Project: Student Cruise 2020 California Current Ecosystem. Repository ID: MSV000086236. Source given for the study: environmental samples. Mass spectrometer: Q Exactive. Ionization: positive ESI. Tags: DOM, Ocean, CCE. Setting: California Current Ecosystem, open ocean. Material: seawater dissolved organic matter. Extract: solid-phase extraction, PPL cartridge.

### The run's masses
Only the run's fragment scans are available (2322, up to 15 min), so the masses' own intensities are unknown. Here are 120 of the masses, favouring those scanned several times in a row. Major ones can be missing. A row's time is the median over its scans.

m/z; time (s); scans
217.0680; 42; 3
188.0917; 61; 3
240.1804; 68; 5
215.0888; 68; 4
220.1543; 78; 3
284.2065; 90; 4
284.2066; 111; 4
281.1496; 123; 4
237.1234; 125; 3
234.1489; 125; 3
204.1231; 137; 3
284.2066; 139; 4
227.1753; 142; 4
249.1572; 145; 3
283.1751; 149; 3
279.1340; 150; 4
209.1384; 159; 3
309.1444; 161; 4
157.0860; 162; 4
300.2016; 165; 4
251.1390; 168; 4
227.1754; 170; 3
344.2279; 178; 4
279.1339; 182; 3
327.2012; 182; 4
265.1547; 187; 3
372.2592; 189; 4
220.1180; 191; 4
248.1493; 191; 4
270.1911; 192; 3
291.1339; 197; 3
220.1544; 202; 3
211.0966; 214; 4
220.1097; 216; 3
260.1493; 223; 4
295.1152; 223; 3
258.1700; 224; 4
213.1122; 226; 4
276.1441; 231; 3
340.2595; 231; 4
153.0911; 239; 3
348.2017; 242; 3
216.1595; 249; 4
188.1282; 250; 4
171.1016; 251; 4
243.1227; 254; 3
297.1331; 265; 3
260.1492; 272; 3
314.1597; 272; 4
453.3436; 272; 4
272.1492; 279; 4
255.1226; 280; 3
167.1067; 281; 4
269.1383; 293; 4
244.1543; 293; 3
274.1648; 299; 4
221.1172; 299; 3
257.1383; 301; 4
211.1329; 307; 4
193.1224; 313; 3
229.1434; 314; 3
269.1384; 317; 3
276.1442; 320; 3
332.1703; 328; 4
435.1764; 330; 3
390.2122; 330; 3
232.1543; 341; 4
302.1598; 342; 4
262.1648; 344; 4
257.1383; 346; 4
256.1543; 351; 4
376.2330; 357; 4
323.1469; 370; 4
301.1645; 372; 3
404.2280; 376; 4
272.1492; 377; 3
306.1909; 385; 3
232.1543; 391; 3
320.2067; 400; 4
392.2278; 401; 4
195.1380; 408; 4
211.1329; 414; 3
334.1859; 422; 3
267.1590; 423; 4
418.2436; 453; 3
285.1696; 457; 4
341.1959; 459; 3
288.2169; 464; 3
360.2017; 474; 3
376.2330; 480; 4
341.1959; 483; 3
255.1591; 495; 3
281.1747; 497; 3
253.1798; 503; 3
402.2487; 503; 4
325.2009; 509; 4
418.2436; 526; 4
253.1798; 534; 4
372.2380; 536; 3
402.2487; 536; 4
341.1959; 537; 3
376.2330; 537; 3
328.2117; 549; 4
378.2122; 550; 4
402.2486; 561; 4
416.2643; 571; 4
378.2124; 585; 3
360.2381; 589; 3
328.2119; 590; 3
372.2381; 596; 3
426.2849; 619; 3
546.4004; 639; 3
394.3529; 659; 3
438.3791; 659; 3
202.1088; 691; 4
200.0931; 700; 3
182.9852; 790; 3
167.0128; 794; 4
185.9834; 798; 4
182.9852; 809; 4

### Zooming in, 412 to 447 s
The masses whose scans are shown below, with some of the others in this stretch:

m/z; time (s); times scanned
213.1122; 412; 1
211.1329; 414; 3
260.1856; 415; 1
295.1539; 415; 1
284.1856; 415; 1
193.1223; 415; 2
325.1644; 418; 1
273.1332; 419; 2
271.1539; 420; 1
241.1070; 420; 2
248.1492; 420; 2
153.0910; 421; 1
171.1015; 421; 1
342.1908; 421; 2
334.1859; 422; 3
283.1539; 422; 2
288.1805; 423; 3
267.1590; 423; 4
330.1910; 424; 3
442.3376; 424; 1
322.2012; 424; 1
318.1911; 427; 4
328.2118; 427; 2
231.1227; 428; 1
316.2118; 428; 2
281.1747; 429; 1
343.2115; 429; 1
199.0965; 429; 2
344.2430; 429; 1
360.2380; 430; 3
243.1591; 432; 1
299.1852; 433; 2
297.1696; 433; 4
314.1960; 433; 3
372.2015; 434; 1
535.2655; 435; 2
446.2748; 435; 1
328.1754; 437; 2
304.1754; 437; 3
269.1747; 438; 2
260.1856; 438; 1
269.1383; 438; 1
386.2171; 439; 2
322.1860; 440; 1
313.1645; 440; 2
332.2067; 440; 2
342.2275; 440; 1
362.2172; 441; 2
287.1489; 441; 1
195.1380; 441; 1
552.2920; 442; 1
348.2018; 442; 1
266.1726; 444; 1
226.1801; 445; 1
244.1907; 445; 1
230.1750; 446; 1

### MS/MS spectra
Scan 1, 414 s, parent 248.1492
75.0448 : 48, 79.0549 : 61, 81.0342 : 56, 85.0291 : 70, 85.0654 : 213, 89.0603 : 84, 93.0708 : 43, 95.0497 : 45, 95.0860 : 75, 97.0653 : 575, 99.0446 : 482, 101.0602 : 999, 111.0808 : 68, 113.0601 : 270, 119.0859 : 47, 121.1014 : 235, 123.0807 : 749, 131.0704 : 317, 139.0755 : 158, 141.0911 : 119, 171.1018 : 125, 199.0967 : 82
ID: Ion C11H22NO5+, likely [M+NH4]+ of C11H18O5; structure open.
Fragment ions: 75.0448: C3H7O2+; 79.0549: C6H7+; 81.0342: C5H5O+; 85.0291: C4H5O2+; 85.0654: C5H9O+; 89.0603: C4H9O2+; 93.0708: C7H9+; 95.0497: C6H7O+; 95.0860: C7H11+; 97.0653: C6H9O+; 99.0446: C5H7O2+; 101.0602: C5H9O2+; 111.0808: C7H11O+; 113.0601: C6H9O2+; 119.0859: C9H11+; 131.0704: C6H11O3+; 139.0755: C8H11O2+; 141.0911: C8H13O2+; 171.1018: C9H15O3+ loss of C2H7NO2; 199.0967: C10H15O4+

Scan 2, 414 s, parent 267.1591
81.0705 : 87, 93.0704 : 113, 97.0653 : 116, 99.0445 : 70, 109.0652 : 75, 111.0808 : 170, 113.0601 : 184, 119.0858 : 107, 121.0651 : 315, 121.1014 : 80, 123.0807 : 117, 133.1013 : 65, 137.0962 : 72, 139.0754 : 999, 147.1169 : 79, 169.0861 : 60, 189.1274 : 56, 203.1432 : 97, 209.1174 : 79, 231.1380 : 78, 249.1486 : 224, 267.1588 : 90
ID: Composition C15H23O4+; not identified further.
Fragment ions: 81.0705: C6H9+; 93.0704: C7H9+; 97.0653: C6H9O+; 99.0445: C5H7O2+; 109.0652: C7H9O+; 111.0808: C7H11O+; 113.0601: C6H9O2+; 119.0858: C9H11+; 121.0651: C8H9O+; 133.1013: C10H13+; 139.0754: C8H11O2+; 147.1169: C11H15+; 169.0861: C9H13O3+ loss of C6H10O; 189.1274: C13H17O+ loss of C2H6O3; 203.1432: C14H19O+ loss of CH2O2 + H2O; 209.1174: C12H17O3+ loss of C3H6O; 231.1380: C15H19O2+ loss of 2 H2O; 249.1486: C15H21O3+ loss of H2O; 267.1588: precursor

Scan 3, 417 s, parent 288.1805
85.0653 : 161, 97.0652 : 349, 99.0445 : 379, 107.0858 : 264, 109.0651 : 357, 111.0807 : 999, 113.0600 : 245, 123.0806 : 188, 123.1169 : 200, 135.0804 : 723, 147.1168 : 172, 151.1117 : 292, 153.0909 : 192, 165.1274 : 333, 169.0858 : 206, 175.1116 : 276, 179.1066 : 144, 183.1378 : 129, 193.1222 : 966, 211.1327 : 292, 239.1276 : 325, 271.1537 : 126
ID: Ion C14H26NO5+, likely [M+NH4]+ of C14H22O5; structure open.
Fragment ions: 85.0653: C5H9O+; 97.0652: C6H9O+; 99.0445: C5H7O2+; 107.0858: C8H11+; 109.0651: C7H9O+; 111.0807: C7H11O+; 113.0600: C6H9O2+; 123.1169: C9H15+; 135.0804: C9H11O+; 147.1168: C11H15+; 151.1117: C10H15O+; 153.0909: C9H13O2+; 165.1274: C11H17O+; 169.0858: C9H13O3+; 175.1116: C12H15O+; 179.1066: C11H15O2+; 183.1378: C11H19O2+; 193.1222: C12H17O2+; 211.1327: C12H19O3+ loss of C2H7NO2

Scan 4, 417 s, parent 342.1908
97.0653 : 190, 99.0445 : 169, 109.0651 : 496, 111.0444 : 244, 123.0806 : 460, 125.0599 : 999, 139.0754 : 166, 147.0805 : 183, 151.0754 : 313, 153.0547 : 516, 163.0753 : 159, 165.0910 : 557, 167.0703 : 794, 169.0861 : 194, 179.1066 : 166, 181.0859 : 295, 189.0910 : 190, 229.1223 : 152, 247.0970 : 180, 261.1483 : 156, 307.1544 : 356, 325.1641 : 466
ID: Ion C17H28NO6+, likely [M+NH4]+ of C17H24O6; structure open.
Fragment ions: 97.0653: C6H9O+; 99.0445: C5H7O2+; 109.0651: C7H9O+; 111.0444: C6H7O2+; 125.0599: C7H9O2+; 139.0754: C8H11O2+; 147.0805: C10H11O+; 151.0754: C9H11O2+; 153.0547: C8H9O3+; 163.0753: C10H11O2+; 165.0910: C10H13O2+; 167.0703: C9H11O3+; 169.0861: C9H13O3+; 179.1066: C11H15O2+; 181.0859: C10H13O3+; 229.1223: C15H17O2+; 247.0970: C14H15O4+; 307.1544: C17H23O5+ loss of H2O + NH3

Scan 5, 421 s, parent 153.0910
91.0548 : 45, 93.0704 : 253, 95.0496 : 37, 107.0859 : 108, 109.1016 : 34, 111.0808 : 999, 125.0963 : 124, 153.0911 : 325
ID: Composition C9H13O2+; not identified further.
Fragment ions: 91.0548: C7H7+ loss of C2H6O2; 93.0704: C7H9+ loss of C2H4O2; 107.0859: C8H11+ loss of CH2O2; 111.0808: C7H11O+ loss of C2H2O; 125.0963: C8H13O+ loss of CO; 153.0911: precursor

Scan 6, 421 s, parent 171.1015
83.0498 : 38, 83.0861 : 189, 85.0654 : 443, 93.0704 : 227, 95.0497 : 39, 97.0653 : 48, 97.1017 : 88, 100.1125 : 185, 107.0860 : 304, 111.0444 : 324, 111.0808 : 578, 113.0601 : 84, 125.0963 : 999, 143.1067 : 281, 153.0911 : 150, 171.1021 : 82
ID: Composition C9H15O3+; not identified further.
Fragment ions: 83.0861: C6H11+ loss of C3H4O3; 85.0654: C5H9O+ loss of C4H6O2; 93.0704: C7H9+ loss of C2H6O3; 97.0653: C6H9O+ loss of C3H6O2; 97.1017: C7H13+ loss of C2H2O3; 107.0860: C8H11+ loss of CH2O2 + H2O; 111.0444: C6H7O2+ loss of C3H8O; 111.0808: C7H11O+ loss of C2H4O2; 113.0601: C6H9O2+ loss of C3H6O; 125.0963: C8H13O+ loss of CH2O2; 143.1067: C8H15O2+ loss of CO; 153.0911: C9H13O2+ loss of H2O; 171.1021: precursor

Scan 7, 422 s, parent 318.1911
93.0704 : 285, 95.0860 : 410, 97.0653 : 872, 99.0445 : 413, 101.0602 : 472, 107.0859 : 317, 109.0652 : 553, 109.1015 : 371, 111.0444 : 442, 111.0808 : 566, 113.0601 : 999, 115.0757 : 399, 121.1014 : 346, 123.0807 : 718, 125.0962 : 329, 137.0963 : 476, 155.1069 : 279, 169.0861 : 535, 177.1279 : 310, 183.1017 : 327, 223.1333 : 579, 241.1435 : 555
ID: Composition C15H28NO6+; not identified further.
Fragment ions: 93.0704: C7H9+; 95.0860: C7H11+; 97.0653: C6H9O+; 99.0445: C5H7O2+; 101.0602: C5H9O2+; 107.0859: C8H11+; 109.0652: C7H9O+; 109.1015: C8H13+; 111.0444: C6H7O2+; 111.0808: C7H11O+; 113.0601: C6H9O2+; 115.0757: C6H11O2+; 125.0962: C8H13O+; 155.1069: C9H15O2+; 169.0861: C9H13O3+; 177.1279: C12H17O+; 183.1017: C10H15O3+; 223.1333: C13H19O3+; 241.1435: C13H21O4+ loss of C2H7NO2

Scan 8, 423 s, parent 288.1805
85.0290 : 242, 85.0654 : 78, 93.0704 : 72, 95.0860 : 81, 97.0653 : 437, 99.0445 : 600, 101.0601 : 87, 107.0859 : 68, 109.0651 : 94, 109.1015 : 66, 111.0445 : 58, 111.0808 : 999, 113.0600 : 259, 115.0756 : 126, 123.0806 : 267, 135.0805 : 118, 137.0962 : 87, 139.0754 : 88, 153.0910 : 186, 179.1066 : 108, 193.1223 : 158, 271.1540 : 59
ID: Composition C14H26NO5+; not identified further.
Fragment ions: 85.0290: C4H5O2+; 85.0654: C5H9O+; 93.0704: C7H9+; 95.0860: C7H11+; 97.0653: C6H9O+; 99.0445: C5H7O2+; 101.0601: C5H9O2+; 107.0859: C8H11+; 109.0651: C7H9O+; 109.1015: C8H13+; 111.0445: C6H7O2+; 111.0808: C7H11O+; 113.0600: C6H9O2+; 115.0756: C6H11O2+; 135.0805: C9H11O+; 139.0754: C8H11O2+; 153.0910: C9H13O2+; 179.1066: C11H15O2+; 193.1223: C12H17O2+; 271.1540: C14H23O5+ loss of NH3

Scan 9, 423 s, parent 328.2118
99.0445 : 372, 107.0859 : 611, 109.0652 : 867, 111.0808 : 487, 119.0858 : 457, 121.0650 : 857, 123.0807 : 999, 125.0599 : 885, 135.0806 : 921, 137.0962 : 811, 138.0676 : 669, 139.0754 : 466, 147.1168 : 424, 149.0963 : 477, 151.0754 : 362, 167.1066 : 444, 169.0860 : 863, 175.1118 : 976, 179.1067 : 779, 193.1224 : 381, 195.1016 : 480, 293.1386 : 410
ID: Ion C17H30NO5+, likely [M+NH4]+ of C17H26O5; structure open.
Fragment ions: 99.0445: C5H7O2+; 107.0859: C8H11+; 109.0652: C7H9O+; 111.0808: C7H11O+; 119.0858: C9H11+; 121.0650: C8H9O+; 125.0599: C7H9O2+; 135.0806: C9H11O+; 138.0676: C8H10O2+•; 139.0754: C8H11O2+; 147.1168: C11H15+; 149.0963: C10H13O+; 151.0754: C9H11O2+; 167.1066: C10H15O2+; 169.0860: C9H13O3+; 175.1118: C12H15O+; 179.1067: C11H15O2+; 193.1224: C12H17O2+; 195.1016: C11H15O3+

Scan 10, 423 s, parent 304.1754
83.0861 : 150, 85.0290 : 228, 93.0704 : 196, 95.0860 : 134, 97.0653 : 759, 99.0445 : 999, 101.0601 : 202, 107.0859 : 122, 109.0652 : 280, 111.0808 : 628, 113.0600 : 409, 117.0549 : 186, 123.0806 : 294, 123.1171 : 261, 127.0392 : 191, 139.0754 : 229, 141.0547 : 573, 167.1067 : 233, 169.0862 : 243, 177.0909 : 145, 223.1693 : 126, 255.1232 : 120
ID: Composition C14H26NO6+; not identified further.
Fragment ions: 83.0861: C6H11+; 85.0290: C4H5O2+; 93.0704: C7H9+; 95.0860: C7H11+; 97.0653: C6H9O+; 99.0445: C5H7O2+; 101.0601: C5H9O2+; 107.0859: C8H11+; 109.0652: C7H9O+; 111.0808: C7H11O+; 113.0600: C6H9O2+; 117.0549: C5H9O3+; 123.1171: C9H15+; 127.0392: C6H7O3+; 139.0754: C8H11O2+; 141.0547: C7H9O3+; 167.1067: C10H15O2+; 169.0862: C9H13O3+; 177.0909: C11H13O2+; 255.1232: C13H19O5+

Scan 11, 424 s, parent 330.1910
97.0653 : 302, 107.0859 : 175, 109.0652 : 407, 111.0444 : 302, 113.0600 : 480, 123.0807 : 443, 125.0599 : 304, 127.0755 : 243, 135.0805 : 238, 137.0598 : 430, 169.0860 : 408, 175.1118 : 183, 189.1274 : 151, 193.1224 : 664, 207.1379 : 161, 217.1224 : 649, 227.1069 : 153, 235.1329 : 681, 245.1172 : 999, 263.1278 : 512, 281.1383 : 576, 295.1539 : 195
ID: Ion C16H28NO6+, likely [M+NH4]+ of C16H24O6; structure open.
Fragment ions: 97.0653: C6H9O+; 107.0859: C8H11+; 109.0652: C7H9O+; 111.0444: C6H7O2+; 113.0600: C6H9O2+; 125.0599: C7H9O2+; 127.0755: C7H11O2+; 135.0805: C9H11O+; 137.0598: C8H9O2+; 169.0860: C9H13O3+; 175.1118: C12H15O+; 189.1274: C13H17O+; 193.1224: C12H17O2+; 207.1379: C13H19O2+; 217.1224: C14H17O2+; 227.1069: C15H15O2+; 235.1329: C14H19O3+; 245.1172: C15H17O3+; 263.1278: C15H19O4+

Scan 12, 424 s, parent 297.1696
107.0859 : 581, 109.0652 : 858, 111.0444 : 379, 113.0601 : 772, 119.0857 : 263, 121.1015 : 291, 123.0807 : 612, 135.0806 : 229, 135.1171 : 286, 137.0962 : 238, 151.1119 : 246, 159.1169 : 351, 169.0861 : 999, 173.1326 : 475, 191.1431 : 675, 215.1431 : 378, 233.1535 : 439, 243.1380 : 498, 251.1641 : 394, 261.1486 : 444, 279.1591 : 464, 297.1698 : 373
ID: Composition C16H25O5+; not identified further.
Fragment ions: 107.0859: C8H11+; 109.0652: C7H9O+; 111.0444: C6H7O2+; 113.0601: C6H9O2+; 119.0857: C9H11+; 135.0806: C9H11O+; 135.1171: C10H15+; 151.1119: C10H15O+; 159.1169: C12H15+; 169.0861: C9H13O3+; 173.1326: C13H17+; 191.1431: C13H19O+; 215.1431: C15H19O+; 233.1535: C15H21O2+ loss of CH2O2 + H2O; 243.1380: C16H19O2+ loss of 3 H2O; 251.1641: C15H23O3+ loss of CH2O2; 261.1486: C16H21O3+ loss of 2 H2O; 279.1591: C16H23O4+ loss of H2O; 297.1698: precursor

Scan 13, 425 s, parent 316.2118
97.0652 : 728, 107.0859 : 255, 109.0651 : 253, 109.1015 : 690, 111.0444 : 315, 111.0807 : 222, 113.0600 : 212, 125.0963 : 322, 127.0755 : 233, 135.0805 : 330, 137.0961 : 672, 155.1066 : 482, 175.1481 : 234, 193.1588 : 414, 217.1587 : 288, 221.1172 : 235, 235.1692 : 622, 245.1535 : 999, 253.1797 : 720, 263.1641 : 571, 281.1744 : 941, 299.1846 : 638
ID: Ion C16H30NO5+, likely [M+NH4]+ of C16H26O5; structure open.
Fragment ions: 97.0652: C6H9O+; 107.0859: C8H11+; 109.0651: C7H9O+; 109.1015: C8H13+; 111.0444: C6H7O2+; 111.0807: C7H11O+; 113.0600: C6H9O2+; 125.0963: C8H13O+; 127.0755: C7H11O2+; 135.0805: C9H11O+; 155.1066: C9H15O2+; 175.1481: C13H19+; 193.1588: C13H21O+; 217.1587: C15H21O+; 221.1172: C13H17O3+; 235.1692: C15H23O2+; 245.1535: C16H21O2+

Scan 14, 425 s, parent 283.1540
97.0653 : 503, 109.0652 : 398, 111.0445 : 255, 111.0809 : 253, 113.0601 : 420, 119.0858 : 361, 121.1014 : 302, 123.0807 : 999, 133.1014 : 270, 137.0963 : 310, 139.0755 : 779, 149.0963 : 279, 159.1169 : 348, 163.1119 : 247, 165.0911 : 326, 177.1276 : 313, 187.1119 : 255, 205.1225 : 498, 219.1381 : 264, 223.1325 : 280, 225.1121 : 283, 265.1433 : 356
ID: Composition C15H23O5+; not identified further.
Fragment ions: 97.0653: C6H9O+; 109.0652: C7H9O+; 111.0445: C6H7O2+; 111.0809: C7H11O+; 113.0601: C6H9O2+; 119.0858: C9H11+; 133.1014: C10H13+; 139.0755: C8H11O2+; 149.0963: C10H13O+; 159.1169: C12H15+; 163.1119: C11H15O+; 165.0911: C10H13O2+; 177.1276: C12H17O+; 187.1119: C13H15O+; 205.1225: C13H17O2+ loss of C2H6O3; 219.1381: C14H19O2+ loss of CH2O2 + H2O; 225.1121: C12H17O4+ loss of C3H6O

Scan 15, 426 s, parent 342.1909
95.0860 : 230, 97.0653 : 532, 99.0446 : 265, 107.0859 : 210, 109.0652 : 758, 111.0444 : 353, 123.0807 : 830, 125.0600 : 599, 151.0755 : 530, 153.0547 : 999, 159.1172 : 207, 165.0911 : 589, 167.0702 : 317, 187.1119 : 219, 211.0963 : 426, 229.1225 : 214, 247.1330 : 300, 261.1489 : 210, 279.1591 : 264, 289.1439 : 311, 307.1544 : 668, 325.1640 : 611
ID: Ion C17H28NO6+, likely [M+NH4]+ of C17H24O6; structure open.
Fragment ions: 95.0860: C7H11+; 97.0653: C6H9O+; 99.0446: C5H7O2+; 107.0859: C8H11+; 109.0652: C7H9O+; 111.0444: C6H7O2+; 125.0600: C7H9O2+; 151.0755: C9H11O2+; 153.0547: C8H9O3+; 159.1172: C12H15+; 165.0911: C10H13O2+; 167.0702: C9H11O3+; 187.1119: C13H15O+; 211.0963: C11H15O4+; 229.1225: C15H17O2+; 247.1330: C15H19O3+; 261.1489: C16H21O3+; 289.1439: C17H21O4+ loss of 2 H2O + NH3; 307.1544: C17H23O5+ loss of H2O + NH3
Structure candidates for C17H24O6 [M+NH4]+, most likely first: 6% 1,9-bis(5-oxooxolan-2-yl)nonane-3,7-dione, O=C(CCCC(=O)CCC1CCC(=O)O1)CCC1CCC(=O)O1; 4% 1,11-bis(4-oxooxetan-2-yl)undecane-4,8-dione, O=C(CCCC(=O)CCCC1CC(=O)O1)CCCC1CC(=O)O1; 3% 1-(6-oxooxan-3-yl)-8-(5-oxooxolan-3-yl)octane-3,6-dione, O=C(CCC(=O)CCC1COC(=O)C1)CCC1CCC(=O)OC1; 3% 1,9-bis(5-oxooxolan-3-yl)nonane-3,7-dione, O=C(CCCC(=O)CCC1COC(=O)C1)CCC1COC(=O)C1; 84% not listed

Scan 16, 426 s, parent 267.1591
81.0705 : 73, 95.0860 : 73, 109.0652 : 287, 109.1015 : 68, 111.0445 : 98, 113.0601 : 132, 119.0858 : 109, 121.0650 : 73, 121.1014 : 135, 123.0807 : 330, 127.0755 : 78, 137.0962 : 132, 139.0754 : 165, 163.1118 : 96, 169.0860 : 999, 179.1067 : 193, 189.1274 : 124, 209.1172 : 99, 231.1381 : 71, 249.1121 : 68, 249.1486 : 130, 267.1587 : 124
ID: Composition C15H23O4+; not identified further.
Fragment ions: 81.0705: C6H9+; 95.0860: C7H11+; 109.0652: C7H9O+; 109.1015: C8H13+; 111.0445: C6H7O2+; 113.0601: C6H9O2+; 119.0858: C9H11+; 121.0650: C8H9O+; 127.0755: C7H11O2+; 139.0754: C8H11O2+; 163.1118: C11H15O+; 169.0860: C9H13O3+ loss of C6H10O; 179.1067: C11H15O2+ loss of C4H8O2; 189.1274: C13H17O+ loss of C2H6O3; 209.1172: C12H17O3+ loss of C3H6O; 231.1381: C15H19O2+ loss of 2 H2O; 249.1486: C15H21O3+ loss of H2O; 267.1587: precursor

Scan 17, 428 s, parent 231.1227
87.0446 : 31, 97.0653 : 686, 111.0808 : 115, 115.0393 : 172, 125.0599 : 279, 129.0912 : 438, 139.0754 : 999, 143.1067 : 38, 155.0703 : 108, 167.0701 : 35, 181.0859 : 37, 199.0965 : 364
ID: Ion C11H19O5+, likely [M+H]+ of C11H18O5; structure open.
Fragment ions: 97.0653: C6H9O+; 111.0808: C7H11O+; 115.0393: C5H7O3+; 125.0599: C7H9O2+; 129.0912: C7H13O2+; 139.0754: C8H11O2+ loss of C3H8O3; 155.0703: C8H11O3+ loss of C3H8O2; 199.0965: C10H15O4+ loss of CH4O

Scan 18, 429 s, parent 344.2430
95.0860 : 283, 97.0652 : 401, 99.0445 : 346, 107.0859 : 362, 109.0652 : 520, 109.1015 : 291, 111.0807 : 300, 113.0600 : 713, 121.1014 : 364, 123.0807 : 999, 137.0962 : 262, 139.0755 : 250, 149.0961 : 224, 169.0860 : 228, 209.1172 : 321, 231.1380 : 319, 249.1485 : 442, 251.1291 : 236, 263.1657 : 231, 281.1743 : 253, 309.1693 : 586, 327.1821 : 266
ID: Composition C18H34NO5+; not identified further.
Fragment ions: 95.0860: C7H11+; 97.0652: C6H9O+; 99.0445: C5H7O2+; 107.0859: C8H11+; 109.0652: C7H9O+; 109.1015: C8H13+; 111.0807: C7H11O+; 113.0600: C6H9O2+; 139.0755: C8H11O2+; 149.0961: C10H13O+; 169.0860: C9H13O3+; 231.1380: C15H19O2+; 249.1485: C15H21O3+; 263.1657: C16H23O3+

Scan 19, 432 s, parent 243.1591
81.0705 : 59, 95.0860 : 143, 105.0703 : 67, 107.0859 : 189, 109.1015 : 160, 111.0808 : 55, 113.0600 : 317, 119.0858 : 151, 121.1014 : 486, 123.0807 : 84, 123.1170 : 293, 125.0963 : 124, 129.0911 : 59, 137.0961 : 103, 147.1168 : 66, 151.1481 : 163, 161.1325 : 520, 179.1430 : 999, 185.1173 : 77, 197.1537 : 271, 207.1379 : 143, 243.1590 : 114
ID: Ion C13H23O4+, likely [M+H]+ of C13H22O4; structure open.
Fragment ions: 81.0705: C6H9+; 95.0860: C7H11+; 105.0703: C8H9+; 107.0859: C8H11+; 109.1015: C8H13+; 111.0808: C7H11O+; 113.0600: C6H9O2+; 119.0858: C9H11+; 123.1170: C9H15+; 125.0963: C8H13O+; 129.0911: C7H13O2+; 147.1168: C11H15+; 151.1481: C11H19+ loss of C2H4O4; 161.1325: C12H17+; 179.1430: C12H19O+ loss of CH2O2 + H2O; 185.1173: C10H17O3+ loss of C3H6O; 197.1537: C12H21O2+ loss of CH2O2; 207.1379: C13H19O2+ loss of 2 H2O; 243.1590: precursor

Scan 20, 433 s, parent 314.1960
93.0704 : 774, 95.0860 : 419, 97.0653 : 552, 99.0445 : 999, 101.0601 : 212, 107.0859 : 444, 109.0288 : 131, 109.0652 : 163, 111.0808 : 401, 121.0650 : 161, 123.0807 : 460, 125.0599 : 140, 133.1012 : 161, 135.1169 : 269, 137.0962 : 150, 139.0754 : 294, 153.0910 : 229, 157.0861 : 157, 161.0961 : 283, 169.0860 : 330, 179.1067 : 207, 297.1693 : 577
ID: Ion C16H28NO5+, likely [M+NH4]+ of C16H24O5; structure open.
Fragment ions: 93.0704: C7H9+; 95.0860: C7H11+; 97.0653: C6H9O+; 99.0445: C5H7O2+; 101.0601: C5H9O2+; 107.0859: C8H11+; 109.0288: C6H5O2+; 109.0652: C7H9O+; 111.0808: C7H11O+; 121.0650: C8H9O+; 125.0599: C7H9O2+; 133.1012: C10H13+; 135.1169: C10H15+; 139.0754: C8H11O2+; 153.0910: C9H13O2+; 157.0861: C8H13O3+; 161.0961: C11H13O+; 169.0860: C9H13O3+; 179.1067: C11H15O2+

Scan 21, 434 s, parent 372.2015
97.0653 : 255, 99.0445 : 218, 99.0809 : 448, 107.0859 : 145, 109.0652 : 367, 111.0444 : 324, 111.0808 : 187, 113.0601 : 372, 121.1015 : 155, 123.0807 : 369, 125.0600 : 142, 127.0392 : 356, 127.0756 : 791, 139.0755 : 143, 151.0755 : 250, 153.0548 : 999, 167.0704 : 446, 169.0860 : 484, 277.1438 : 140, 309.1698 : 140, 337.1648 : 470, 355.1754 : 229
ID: Ion C18H30NO7+, likely [M+NH4]+ of C18H26O7; structure open.
Fragment ions: 97.0653: C6H9O+; 99.0445: C5H7O2+; 99.0809: C6H11O+; 107.0859: C8H11+; 109.0652: C7H9O+; 111.0444: C6H7O2+; 111.0808: C7H11O+; 113.0601: C6H9O2+; 125.0600: C7H9O2+; 127.0392: C6H7O3+; 127.0756: C7H11O2+; 139.0755: C8H11O2+; 151.0755: C9H11O2+; 153.0548: C8H9O3+; 167.0704: C9H11O3+; 169.0860: C9H13O3+; 277.1438: C16H21O4+; 309.1698: C17H25O5+ loss of CH5NO2; 337.1648: C18H25O6+ loss of H2O + NH3; 355.1754: C18H27O7+ loss of NH3

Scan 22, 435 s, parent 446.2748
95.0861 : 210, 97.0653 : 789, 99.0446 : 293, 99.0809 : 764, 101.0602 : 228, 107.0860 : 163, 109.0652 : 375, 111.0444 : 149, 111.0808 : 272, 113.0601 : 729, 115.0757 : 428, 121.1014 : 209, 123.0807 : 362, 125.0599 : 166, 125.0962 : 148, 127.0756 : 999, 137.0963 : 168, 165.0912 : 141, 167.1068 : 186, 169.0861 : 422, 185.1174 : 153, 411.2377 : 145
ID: Ion C22H40NO8+, likely [M+NH4]+ of C22H36O8; structure open.
Fragment ions: 95.0861: C7H11+; 97.0653: C6H9O+; 99.0446: C5H7O2+; 99.0809: C6H11O+; 101.0602: C5H9O2+; 107.0860: C8H11+; 109.0652: C7H9O+; 111.0444: C6H7O2+; 111.0808: C7H11O+; 113.0601: C6H9O2+; 115.0757: C6H11O2+; 125.0599: C7H9O2+; 125.0962: C8H13O+; 127.0756: C7H11O2+; 165.0912: C10H13O2+; 167.1068: C10H15O2+; 169.0861: C9H13O3+; 185.1174: C10H17O3+

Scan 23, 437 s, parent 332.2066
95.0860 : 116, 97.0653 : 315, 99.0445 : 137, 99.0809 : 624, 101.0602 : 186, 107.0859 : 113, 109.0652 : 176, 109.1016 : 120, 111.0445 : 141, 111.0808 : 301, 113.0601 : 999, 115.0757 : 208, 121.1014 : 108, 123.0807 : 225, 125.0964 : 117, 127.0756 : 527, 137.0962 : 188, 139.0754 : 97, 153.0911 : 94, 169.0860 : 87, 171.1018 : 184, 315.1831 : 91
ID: Composition C16H30NO6+; not identified further.
Fragment ions: 95.0860: C7H11+; 97.0653: C6H9O+; 99.0445: C5H7O2+; 99.0809: C6H11O+; 101.0602: C5H9O2+; 107.0859: C8H11+; 109.0652: C7H9O+; 109.1016: C8H13+; 111.0445: C6H7O2+; 111.0808: C7H11O+; 113.0601: C6H9O2+; 115.0757: C6H11O2+; 125.0964: C8H13O+; 127.0756: C7H11O2+; 139.0754: C8H11O2+; 153.0911: C9H13O2+; 169.0860: C9H13O3+; 171.1018: C9H15O3+

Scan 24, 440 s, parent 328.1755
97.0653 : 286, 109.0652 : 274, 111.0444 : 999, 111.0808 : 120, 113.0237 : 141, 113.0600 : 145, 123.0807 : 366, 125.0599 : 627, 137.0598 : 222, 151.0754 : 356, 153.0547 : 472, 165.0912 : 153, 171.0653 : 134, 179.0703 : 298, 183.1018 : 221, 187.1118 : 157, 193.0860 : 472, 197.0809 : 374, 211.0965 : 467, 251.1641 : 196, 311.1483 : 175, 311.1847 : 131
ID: Ion C16H26NO6+, likely [M+NH4]+ of C16H22O6; structure open.
Fragment ions: 97.0653: C6H9O+; 109.0652: C7H9O+; 111.0444: C6H7O2+; 111.0808: C7H11O+; 113.0237: C5H5O3+; 113.0600: C6H9O2+; 125.0599: C7H9O2+; 137.0598: C8H9O2+; 151.0754: C9H11O2+; 153.0547: C8H9O3+; 165.0912: C10H13O2+; 171.0653: C8H11O4+; 179.0703: C10H11O3+; 183.1018: C10H15O3+; 187.1118: C13H15O+; 193.0860: C11H13O3+; 197.0809: C10H13O4+; 211.0965: C11H15O4+; 251.1641: C15H23O3+ loss of CH3NO3

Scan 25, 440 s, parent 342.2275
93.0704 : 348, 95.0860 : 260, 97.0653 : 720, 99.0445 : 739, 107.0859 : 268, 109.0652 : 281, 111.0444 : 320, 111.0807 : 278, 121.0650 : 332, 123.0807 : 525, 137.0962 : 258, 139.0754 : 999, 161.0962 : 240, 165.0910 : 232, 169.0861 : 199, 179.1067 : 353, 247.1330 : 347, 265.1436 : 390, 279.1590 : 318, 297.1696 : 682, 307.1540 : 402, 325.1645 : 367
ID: Best ion formula, uncertain: C18H32NO5+.
Fragment ions: 93.0704: C7H9+; 95.0860: C7H11+; 97.0653: C6H9O+; 99.0445: C5H7O2+; 107.0859: C8H11+; 109.0652: C7H9O+; 111.0444: C6H7O2+; 111.0807: C7H11O+; 121.0650: C8H9O+; 139.0754: C8H11O2+; 161.0962: C11H13O+; 165.0910: C10H13O2+; 169.0861: C9H13O3+; 179.1067: C11H15O2+; 247.1330: C15H19O3+; 265.1436: C15H21O4+
Structure candidates for C18H28O5 [M+NH4]+, most likely first: 17% Hymeglusin, CC(=CC(=O)O)C=C(C)CC(C)CCCCC1OC(=O)C1CO; 83% not listed

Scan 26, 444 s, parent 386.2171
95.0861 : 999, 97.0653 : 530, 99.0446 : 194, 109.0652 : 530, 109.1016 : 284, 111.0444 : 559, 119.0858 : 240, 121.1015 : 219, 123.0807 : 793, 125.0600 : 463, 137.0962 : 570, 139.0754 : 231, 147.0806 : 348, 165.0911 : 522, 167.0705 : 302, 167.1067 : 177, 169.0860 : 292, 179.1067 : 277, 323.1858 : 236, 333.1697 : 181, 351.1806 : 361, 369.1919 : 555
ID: Ion C19H32NO7+, likely [M+NH4]+ of C19H28O7; structure open.
Fragment ions: 95.0861: C7H11+; 97.0653: C6H9O+; 99.0446: C5H7O2+; 109.0652: C7H9O+; 109.1016: C8H13+; 111.0444: C6H7O2+; 119.0858: C9H11+; 125.0600: C7H9O2+; 139.0754: C8H11O2+; 147.0806: C10H11O+; 165.0911: C10H13O2+; 167.0705: C9H11O3+; 167.1067: C10H15O2+; 169.0860: C9H13O3+; 179.1067: C11H15O2+; 323.1858: C18H27O5+ loss of CH5NO2; 351.1806: C19H27O6+ loss of H2O + NH3; 369.1919: C19H29O7+ loss of NH3

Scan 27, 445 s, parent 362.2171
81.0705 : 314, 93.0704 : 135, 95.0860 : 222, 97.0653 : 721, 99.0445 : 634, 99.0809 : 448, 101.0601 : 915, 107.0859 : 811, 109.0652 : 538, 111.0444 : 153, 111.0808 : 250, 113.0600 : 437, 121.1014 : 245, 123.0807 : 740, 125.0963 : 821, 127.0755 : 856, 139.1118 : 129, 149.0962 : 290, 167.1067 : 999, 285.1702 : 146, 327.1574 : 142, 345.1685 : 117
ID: Ion C17H32NO7+, likely [M+NH4]+ of C17H28O7; structure open.
Fragment ions: 81.0705: C6H9+; 93.0704: C7H9+; 95.0860: C7H11+; 97.0653: C6H9O+; 99.0445: C5H7O2+; 99.0809: C6H11O+; 101.0601: C5H9O2+; 107.0859: C8H11+; 109.0652: C7H9O+; 111.0444: C6H7O2+; 111.0808: C7H11O+; 113.0600: C6H9O2+; 125.0963: C8H13O+; 127.0755: C7H11O2+; 139.1118: C9H15O+; 149.0962: C10H13O+; 167.1067: C10H15O2+; 285.1702: C15H25O5+ loss of C2H7NO2

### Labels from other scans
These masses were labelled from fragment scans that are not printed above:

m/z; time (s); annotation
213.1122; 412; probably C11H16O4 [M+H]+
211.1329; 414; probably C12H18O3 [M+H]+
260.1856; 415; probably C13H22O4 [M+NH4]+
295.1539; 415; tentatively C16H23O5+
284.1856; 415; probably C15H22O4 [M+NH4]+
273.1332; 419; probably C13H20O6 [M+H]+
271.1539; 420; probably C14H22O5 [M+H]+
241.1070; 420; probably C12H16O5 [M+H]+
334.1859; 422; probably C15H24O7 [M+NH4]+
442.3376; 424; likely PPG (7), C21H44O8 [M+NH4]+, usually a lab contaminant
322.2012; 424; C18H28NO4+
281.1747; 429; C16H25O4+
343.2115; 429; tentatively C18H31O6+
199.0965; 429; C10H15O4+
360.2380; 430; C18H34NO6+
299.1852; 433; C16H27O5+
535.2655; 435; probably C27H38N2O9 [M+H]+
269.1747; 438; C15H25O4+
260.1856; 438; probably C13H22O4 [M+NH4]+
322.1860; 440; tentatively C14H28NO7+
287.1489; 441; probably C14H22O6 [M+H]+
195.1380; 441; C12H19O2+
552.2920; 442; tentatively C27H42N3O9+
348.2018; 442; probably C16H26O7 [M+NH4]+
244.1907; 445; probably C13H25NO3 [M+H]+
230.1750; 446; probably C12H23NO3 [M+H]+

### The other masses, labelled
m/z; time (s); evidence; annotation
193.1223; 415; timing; probably [M+H-H2O]+ of the molecule that gives 211.1329 (C12H18O3)
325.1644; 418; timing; probably [M+H]+ of the molecule that gives 342.1908 (C17H24O6)
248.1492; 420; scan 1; probably C11H18O5 [M+NH4]+
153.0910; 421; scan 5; C9H13O2+
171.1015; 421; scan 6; C9H15O3+
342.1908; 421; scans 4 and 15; probably C17H24O6 [M+NH4]+
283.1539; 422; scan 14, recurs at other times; C15H23O5+ (perhaps background, or a peak's tail)
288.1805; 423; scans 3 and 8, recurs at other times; probably C14H22O5 [M+NH4]+ (perhaps background, or a peak's tail)
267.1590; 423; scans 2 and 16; C15H23O4+
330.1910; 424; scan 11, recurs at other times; probably C16H24O6 [M+NH4]+ (perhaps background, or a peak's tail)
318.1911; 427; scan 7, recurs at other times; C15H28NO6+ (perhaps background, or a peak's tail)
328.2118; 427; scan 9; probably C17H26O5 [M+NH4]+
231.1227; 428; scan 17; probably C11H18O5 [M+H]+
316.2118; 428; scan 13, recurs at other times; probably C16H26O5 [M+NH4]+ (perhaps background, or a peak's tail)
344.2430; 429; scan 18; C18H34NO5+
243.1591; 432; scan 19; probably C13H22O4 [M+H]+
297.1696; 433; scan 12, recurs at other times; C16H25O5+ (perhaps background, or a peak's tail)
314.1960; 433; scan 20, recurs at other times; probably C16H24O5 [M+NH4]+ (perhaps background, or a peak's tail)
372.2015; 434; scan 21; probably C18H26O7 [M+NH4]+
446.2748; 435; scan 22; probably C22H36O8 [M+NH4]+
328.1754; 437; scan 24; probably C16H22O6 [M+NH4]+
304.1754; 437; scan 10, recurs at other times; C14H26NO6+ (perhaps background, or a peak's tail)
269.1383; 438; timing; probably [M+H-H2O]+ of the molecule that gives 287.1489 (C14H22O6)
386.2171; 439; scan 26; probably C19H28O7 [M+NH4]+
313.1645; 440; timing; probably [M+H-H2O]+ of the molecule that gives 348.2018 (C16H26O7)
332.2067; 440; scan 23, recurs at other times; C16H30NO6+ (perhaps background, or a peak's tail)
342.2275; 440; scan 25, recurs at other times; tentatively C18H32NO5+ (perhaps background, or a peak's tail)
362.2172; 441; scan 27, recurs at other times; probably C17H28O7 [M+NH4]+ (perhaps background, or a peak's tail)
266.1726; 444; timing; probably [M+Na]+ of the molecule that gives 244.1907 (C13H25NO3)
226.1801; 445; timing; probably [M+H-H2O]+ of the molecule that gives 244.1907 (C13H25NO3)

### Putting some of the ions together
- At 414 s, 2 masses probably come from one molecule, C12H18O3: 211.1329 [M+H]+ and 193.1223 [M+H-H2O]+.
- At 421 s, 2 masses probably come from one molecule, C17H24O6: 342.1908 [M+NH4]+ and 325.1644 [M+H]+.
- At 441 s, 2 masses probably come from one molecule, C14H22O6: 287.1489 [M+H]+ and 269.1383 [M+H-H2O]+.
- At 442 s, 2 masses probably come from one molecule, C16H26O7: 348.2018 [M+NH4]+ and 313.1645 [M+H-H2O]+.
- At 445 s, 3 masses probably come from one molecule, C13H25NO3: 244.1907 [M+H]+, 266.1726 [M+Na]+ and 226.1801 [M+H-H2O]+.